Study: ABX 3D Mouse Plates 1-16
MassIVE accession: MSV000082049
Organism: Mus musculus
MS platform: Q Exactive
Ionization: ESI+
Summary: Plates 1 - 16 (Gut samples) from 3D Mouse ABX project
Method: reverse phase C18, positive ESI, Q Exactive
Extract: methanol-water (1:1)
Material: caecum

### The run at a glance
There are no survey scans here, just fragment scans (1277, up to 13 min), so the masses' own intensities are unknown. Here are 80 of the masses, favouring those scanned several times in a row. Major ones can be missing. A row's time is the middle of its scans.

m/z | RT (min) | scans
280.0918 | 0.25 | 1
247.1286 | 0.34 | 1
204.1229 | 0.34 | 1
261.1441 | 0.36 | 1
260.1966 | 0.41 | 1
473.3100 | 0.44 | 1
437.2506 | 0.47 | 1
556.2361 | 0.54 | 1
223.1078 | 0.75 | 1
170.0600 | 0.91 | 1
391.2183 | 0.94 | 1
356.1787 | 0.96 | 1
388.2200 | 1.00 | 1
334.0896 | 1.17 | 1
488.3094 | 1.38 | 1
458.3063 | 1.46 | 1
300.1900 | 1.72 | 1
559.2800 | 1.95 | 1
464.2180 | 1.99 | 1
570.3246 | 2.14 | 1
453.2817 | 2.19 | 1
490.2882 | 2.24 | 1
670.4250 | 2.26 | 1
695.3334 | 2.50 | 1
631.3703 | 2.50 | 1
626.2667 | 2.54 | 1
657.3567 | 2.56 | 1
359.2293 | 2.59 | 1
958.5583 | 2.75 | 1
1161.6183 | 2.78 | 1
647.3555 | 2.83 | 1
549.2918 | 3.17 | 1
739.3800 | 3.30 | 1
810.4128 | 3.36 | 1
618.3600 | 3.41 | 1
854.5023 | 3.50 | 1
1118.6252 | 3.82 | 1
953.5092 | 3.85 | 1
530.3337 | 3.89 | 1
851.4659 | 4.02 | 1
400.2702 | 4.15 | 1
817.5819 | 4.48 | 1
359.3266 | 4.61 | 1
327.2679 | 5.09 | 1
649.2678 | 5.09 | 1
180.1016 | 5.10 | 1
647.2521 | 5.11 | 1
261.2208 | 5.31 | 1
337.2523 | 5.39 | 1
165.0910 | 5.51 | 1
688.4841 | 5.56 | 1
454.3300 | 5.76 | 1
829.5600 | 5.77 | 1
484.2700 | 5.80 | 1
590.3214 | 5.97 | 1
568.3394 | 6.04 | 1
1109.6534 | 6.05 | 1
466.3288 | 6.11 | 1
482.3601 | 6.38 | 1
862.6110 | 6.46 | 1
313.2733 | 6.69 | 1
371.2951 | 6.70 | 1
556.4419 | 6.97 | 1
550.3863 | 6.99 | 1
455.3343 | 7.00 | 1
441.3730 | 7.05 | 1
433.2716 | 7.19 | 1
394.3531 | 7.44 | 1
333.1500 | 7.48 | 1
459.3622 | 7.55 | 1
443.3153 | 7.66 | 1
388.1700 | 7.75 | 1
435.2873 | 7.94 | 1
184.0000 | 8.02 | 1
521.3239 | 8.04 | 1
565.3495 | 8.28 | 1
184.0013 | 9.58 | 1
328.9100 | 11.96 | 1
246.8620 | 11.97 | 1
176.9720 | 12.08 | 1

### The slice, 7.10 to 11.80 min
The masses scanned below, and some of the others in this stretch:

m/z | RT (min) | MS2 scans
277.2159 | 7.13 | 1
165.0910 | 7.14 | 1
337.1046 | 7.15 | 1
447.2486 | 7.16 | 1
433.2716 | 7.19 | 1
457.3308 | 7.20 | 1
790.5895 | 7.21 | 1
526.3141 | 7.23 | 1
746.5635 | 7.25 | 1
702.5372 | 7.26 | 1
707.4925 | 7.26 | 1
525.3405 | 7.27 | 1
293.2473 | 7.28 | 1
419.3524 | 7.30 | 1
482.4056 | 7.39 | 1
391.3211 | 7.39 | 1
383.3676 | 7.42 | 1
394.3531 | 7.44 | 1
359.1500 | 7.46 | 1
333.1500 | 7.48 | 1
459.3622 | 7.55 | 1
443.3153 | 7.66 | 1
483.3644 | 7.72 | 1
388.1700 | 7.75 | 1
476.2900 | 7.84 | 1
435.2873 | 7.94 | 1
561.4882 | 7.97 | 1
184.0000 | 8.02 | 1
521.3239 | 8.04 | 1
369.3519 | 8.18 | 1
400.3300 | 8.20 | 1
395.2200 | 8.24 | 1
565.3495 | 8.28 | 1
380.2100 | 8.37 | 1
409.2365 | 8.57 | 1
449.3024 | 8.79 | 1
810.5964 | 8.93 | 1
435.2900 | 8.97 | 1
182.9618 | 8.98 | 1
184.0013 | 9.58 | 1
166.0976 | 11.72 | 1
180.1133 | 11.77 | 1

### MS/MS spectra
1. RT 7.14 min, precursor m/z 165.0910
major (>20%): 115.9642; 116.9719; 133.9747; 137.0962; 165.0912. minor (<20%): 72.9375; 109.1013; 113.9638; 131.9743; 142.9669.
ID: C10H13O2+; most likely C10H12O2 as [M+H]+. No structure assigned. Some main peaks are unassigned, so the spectrum may be mixed.

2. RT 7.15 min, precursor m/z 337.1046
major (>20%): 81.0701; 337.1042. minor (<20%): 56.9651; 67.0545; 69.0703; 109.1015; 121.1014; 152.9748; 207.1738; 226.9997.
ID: Ion formula probably C18H18NaO5+. Confidence 0.57.
Peak formulas, by exact mass: m/z 67.0545 C5H7+ | m/z 69.0703 C5H9+ | m/z 81.0701 C6H9+ | m/z 109.1015 C8H13+ | m/z 121.1014 C9H13+ | m/z 337.1042 C18H18NaO5+ (precursor)

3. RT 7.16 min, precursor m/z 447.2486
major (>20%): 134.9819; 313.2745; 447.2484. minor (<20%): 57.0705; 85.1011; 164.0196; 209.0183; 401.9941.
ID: [M+Na]+ of C20H41O7P; a weak lead is CCCCCCCCCCCCCCCC(=O)OCC(O)COP(=O)(O)OC or something close to it. Confidence 0.56. Likely class: Glycerophospholipids.
Peak formulas, by exact mass: m/z 57.0705 C4H9+ | m/z 85.1011 C6H13+ | m/z 134.9819 CH5NaO4P+ | m/z 209.0183 C4H11NaO6P+ | m/z 313.2745 C19H37O3+ | m/z 447.2484 C20H41NaO7P+ (precursor)

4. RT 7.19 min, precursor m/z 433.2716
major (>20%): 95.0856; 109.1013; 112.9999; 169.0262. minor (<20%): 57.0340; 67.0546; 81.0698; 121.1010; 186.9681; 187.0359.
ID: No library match. No confident formula. Small ions: 121.1010 C9H13+, 109.1013 C8H13+, 95.0856 C7H11+, 81.0698 C6H9+, 67.0546 C5H7+, 57.0340 C3H5O+.

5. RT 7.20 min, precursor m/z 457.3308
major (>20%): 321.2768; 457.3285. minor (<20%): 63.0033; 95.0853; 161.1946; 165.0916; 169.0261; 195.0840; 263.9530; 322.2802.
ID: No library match. No confident formula. Small ions: 165.0916 C10H13O2+, 95.0853 C7H11+.

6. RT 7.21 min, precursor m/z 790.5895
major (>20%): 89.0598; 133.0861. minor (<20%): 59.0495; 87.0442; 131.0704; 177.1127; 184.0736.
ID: Ion formula probably C39H84NO14+. Confidence 0.58.
Peak formulas, by exact mass: m/z 87.0442 C4H7O2+ | m/z 89.0598 C4H9O2+ | m/z 131.0704 C6H11O3+ | m/z 133.0861 C6H13O3+ | m/z 177.1127 C8H17O4+
Ranked candidates for C39H80O14 [M+NH4]+: CCCCCCCCCCCCCOCCOCCOCCOCCOCCOCCOCCOCCOCCOCCOCCOCCOCCO (0.47) | something else (0.53)

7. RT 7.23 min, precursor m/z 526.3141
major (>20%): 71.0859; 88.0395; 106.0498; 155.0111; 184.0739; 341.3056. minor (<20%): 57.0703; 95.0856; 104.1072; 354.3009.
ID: A weak lead: LPS 18:0, C24H48NO9P, [M+H]+. Confidence 0.92.
Peak formulas, by exact mass: m/z 57.0703 C4H9+ | m/z 71.0859 C5H11+ | m/z 88.0395 C3H6NO2+ | m/z 95.0856 C7H11+ | m/z 104.1072 C5H14NO+ | m/z 106.0498 C3H8NO3+ | m/z 155.0111 C3H8O5P+ | m/z 184.0739 C5H15NO4P+ | m/z 341.3056 C21H41O3+ | m/z 354.3009 C21H40NO3+

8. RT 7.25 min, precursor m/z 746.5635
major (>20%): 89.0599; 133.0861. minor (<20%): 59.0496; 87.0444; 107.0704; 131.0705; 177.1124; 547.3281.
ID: C37H80NO13+; most likely C37H76O13 as [M+NH4]+. No structure assigned. Confidence 0.89. Likely class: Organooxygen compounds.
Peak formulas, by exact mass: m/z 87.0444 C4H7O2+ | m/z 89.0599 C4H9O2+ | m/z 131.0705 C6H11O3+ | m/z 133.0861 C6H13O3+ | m/z 177.1124 C8H17O4+
Ranked candidates for C37H76O13 [M+NH4]+: CCCCCCCCCCCCCOCCOCCOCCOCCOCCOCCOCCOCCOCCOCCOCCOCCO (0.46) | CC(C)CCCCCCCCCCOCCOCCOCCOCCOCCOCCOCCOCCOCCOCCOCCOCCO (0.04) | something else (0.50)

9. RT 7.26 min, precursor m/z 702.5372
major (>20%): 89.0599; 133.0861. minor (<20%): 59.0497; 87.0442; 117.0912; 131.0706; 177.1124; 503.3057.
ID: C35H76NO12+; most likely C35H72O12 as [M+NH4]+. No structure assigned. Confidence 0.86. Likely class: Organooxygen compounds.
Peak formulas, by exact mass: m/z 59.0497 C3H7O+ | m/z 87.0442 C4H7O2+ | m/z 89.0599 C4H9O2+ | m/z 133.0861 C6H13O3+ | m/z 177.1124 C8H17O4+ | m/z 503.3057 C22H47O12+
Ranked candidates for C35H72O12 [M+NH4]+: CCCCCCCCCCCCCOCCOCCOCCOCCOCCOCCOCCOCCOCCOCCOCCO (0.46) | CC(C)CCCCCCCCCCOCCOCCOCCOCCOCCOCCOCCOCCOCCOCCOCCO (0.04) | something else (0.50)

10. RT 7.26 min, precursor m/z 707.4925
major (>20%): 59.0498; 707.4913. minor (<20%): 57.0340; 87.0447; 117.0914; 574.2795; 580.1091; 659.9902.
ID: Appears at about the same time as scan 9, and together they fit one molecule, C35H72O12, as [M+NH4]+ there and [M+Na]+ here. That would make the ion C35H72NaO12+.
Peak formulas, by exact mass: m/z 57.0340 C3H5O+ | m/z 59.0498 C3H7O+ | m/z 87.0447 C4H7O2+ | m/z 117.0914 C6H13O2+ | m/z 707.4913 C35H72NaO12+ (precursor)

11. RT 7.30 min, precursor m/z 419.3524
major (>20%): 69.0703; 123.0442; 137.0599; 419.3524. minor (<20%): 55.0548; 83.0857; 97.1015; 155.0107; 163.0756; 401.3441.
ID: The ion is C27H47O3+. Confidence 0.99.
Peak formulas, by exact mass: m/z 55.0548 C4H7+ | m/z 69.0703 C5H9+ | m/z 83.0857 C6H11+ | m/z 97.1015 C7H13+ | m/z 123.0442 C7H7O2+ | m/z 137.0599 C8H9O2+ | m/z 163.0756 C10H11O2+ | m/z 419.3524 C27H47O3+ (precursor)
Ranked candidates for C27H46O3 [M+H]+: 1-(3,5-dihydroxyphenyl)henicosan-2-one, CCCCCCCCCCCCCCCCCCCC(=O)Cc1cc(O)cc(O)c1 (0.05) | 2-(21-hydroxyhenicos-1-enyl)benzene-1,3-diol, OCCCCCCCCCCCCCCCCCCCC=Cc1c(O)cccc1O (0.03) | OCCCCCCC=CCCCCCCCCCCCCCc1cc(O)cc(O)c1 (in silico) (0.03) | something else (0.89)

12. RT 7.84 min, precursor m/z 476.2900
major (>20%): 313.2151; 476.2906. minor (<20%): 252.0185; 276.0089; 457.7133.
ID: Ion formula probably C29H38N3O3+. Confidence 0.55.
Peak formulas, by exact mass: m/z 313.2151 C19H27N3O+• | m/z 476.2906 C29H38N3O3+ (precursor)
Ranked candidates for C29H37N3O3 [M+H]+: CCC1CN2CCc3cc(OC)c(OC)cc3C2CC1CC1NCCc2c1[nH]c1ccc(O)cc21 (0.31) | something else (0.69)

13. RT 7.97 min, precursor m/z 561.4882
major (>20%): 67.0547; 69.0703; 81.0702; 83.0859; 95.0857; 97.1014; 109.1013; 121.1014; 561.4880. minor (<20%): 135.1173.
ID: The ion is C36H65O4+. Confidence 1.00.
Peak formulas, by exact mass: m/z 67.0547 C5H7+ | m/z 69.0703 C5H9+ | m/z 81.0702 C6H9+ | m/z 83.0859 C6H11+ | m/z 95.0857 C7H11+ | m/z 97.1014 C7H13+ | m/z 109.1013 C8H13+ | m/z 121.1014 C9H13+ | m/z 135.1173 C10H15+ | m/z 561.4880 C36H65O4+ (precursor)

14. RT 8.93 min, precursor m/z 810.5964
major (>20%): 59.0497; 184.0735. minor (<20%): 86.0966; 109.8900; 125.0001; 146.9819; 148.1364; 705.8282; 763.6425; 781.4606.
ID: C46H85NO8P+; most likely C46H84NO8P as [M+H]+. No structure assigned. Confidence 0.96. Likely class: Glycerophospholipids.
Peak formulas, by exact mass: m/z 59.0497 C3H7O+ | m/z 86.0966 C5H12N+ | m/z 125.0001 C2H6O4P+ | m/z 184.0735 C5H15NO4P+

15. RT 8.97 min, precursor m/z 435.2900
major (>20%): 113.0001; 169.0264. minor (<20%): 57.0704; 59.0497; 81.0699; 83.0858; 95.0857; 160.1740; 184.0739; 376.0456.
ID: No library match. No confident formula. Small ions: 95.0857 C7H11+, 81.0699 C6H9+.

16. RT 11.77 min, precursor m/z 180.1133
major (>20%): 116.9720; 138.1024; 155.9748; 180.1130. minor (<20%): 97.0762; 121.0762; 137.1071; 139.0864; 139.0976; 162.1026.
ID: The ion is C9H14N3O+. Confidence 0.99.
Peak formulas, by exact mass: m/z 97.0762 C5H9N2+ (loss of C4H5NO) | m/z 121.0762 C7H9N2+ (loss of C2H5NO) | m/z 137.1071 C8H13N2+ (loss of HNCO) | m/z 138.1024 C7H12N3+ (loss of C2H2O) | m/z 139.0864 C7H11N2O+ (loss of C2H3N) | m/z 162.1026 C9H12N3+ (loss of H2O) | m/z 180.1130 C9H14N3O+ (precursor)

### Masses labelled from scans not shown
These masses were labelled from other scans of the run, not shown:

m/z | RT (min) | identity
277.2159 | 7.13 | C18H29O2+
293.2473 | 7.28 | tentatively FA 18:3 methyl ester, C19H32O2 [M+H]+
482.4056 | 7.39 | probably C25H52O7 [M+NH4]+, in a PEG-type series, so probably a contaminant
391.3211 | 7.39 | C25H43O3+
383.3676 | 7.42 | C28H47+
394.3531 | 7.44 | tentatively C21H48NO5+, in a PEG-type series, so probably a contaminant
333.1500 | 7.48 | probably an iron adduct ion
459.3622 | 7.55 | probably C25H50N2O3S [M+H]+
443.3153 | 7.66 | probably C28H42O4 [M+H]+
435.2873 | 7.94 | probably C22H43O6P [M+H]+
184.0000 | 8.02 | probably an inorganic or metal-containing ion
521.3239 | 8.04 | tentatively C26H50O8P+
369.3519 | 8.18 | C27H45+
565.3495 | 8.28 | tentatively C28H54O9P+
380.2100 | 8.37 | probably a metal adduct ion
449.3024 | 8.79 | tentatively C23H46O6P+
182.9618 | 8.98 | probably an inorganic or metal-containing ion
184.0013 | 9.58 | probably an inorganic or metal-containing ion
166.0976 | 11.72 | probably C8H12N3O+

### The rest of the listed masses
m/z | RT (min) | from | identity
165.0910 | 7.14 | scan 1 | probably C10H12O2 [M+H]+ (the spectrum may be mixed)
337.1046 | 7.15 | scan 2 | tentatively C18H18NaO5+
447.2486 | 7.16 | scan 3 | tentatively CCCCCCCCCCCCCCCC(=O)OCC(O)COP(=O)(O)OC or an isomer, C20H41O7P [M+Na]+
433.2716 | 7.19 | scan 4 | unlabelled
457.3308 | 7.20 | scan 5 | unlabelled
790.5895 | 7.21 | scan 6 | tentatively C39H84NO14+
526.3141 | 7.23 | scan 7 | tentatively LPS 18:0, C24H48NO9P [M+H]+
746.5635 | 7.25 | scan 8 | probably C37H76O13 [M+NH4]+
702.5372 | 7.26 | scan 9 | probably C35H72O12 [M+NH4]+
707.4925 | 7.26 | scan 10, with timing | probably [M+Na]+ of the molecule that gives 702.5372 (C35H72O12)
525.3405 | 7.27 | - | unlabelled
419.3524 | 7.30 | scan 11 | C27H47O3+
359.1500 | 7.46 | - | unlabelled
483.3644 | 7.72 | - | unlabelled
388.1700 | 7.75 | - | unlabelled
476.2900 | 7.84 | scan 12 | tentatively C29H38N3O3+
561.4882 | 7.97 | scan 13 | C36H65O4+
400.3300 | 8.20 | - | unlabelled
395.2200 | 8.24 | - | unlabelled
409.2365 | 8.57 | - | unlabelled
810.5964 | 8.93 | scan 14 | probably C46H84NO8P [M+H]+
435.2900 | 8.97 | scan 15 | unlabelled
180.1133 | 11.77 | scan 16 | C9H14N3O+

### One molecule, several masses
- At 7.26 min, 2 masses probably come from one molecule, C35H72O12: 702.5372 [M+NH4]+ and 707.4925 [M+Na]+.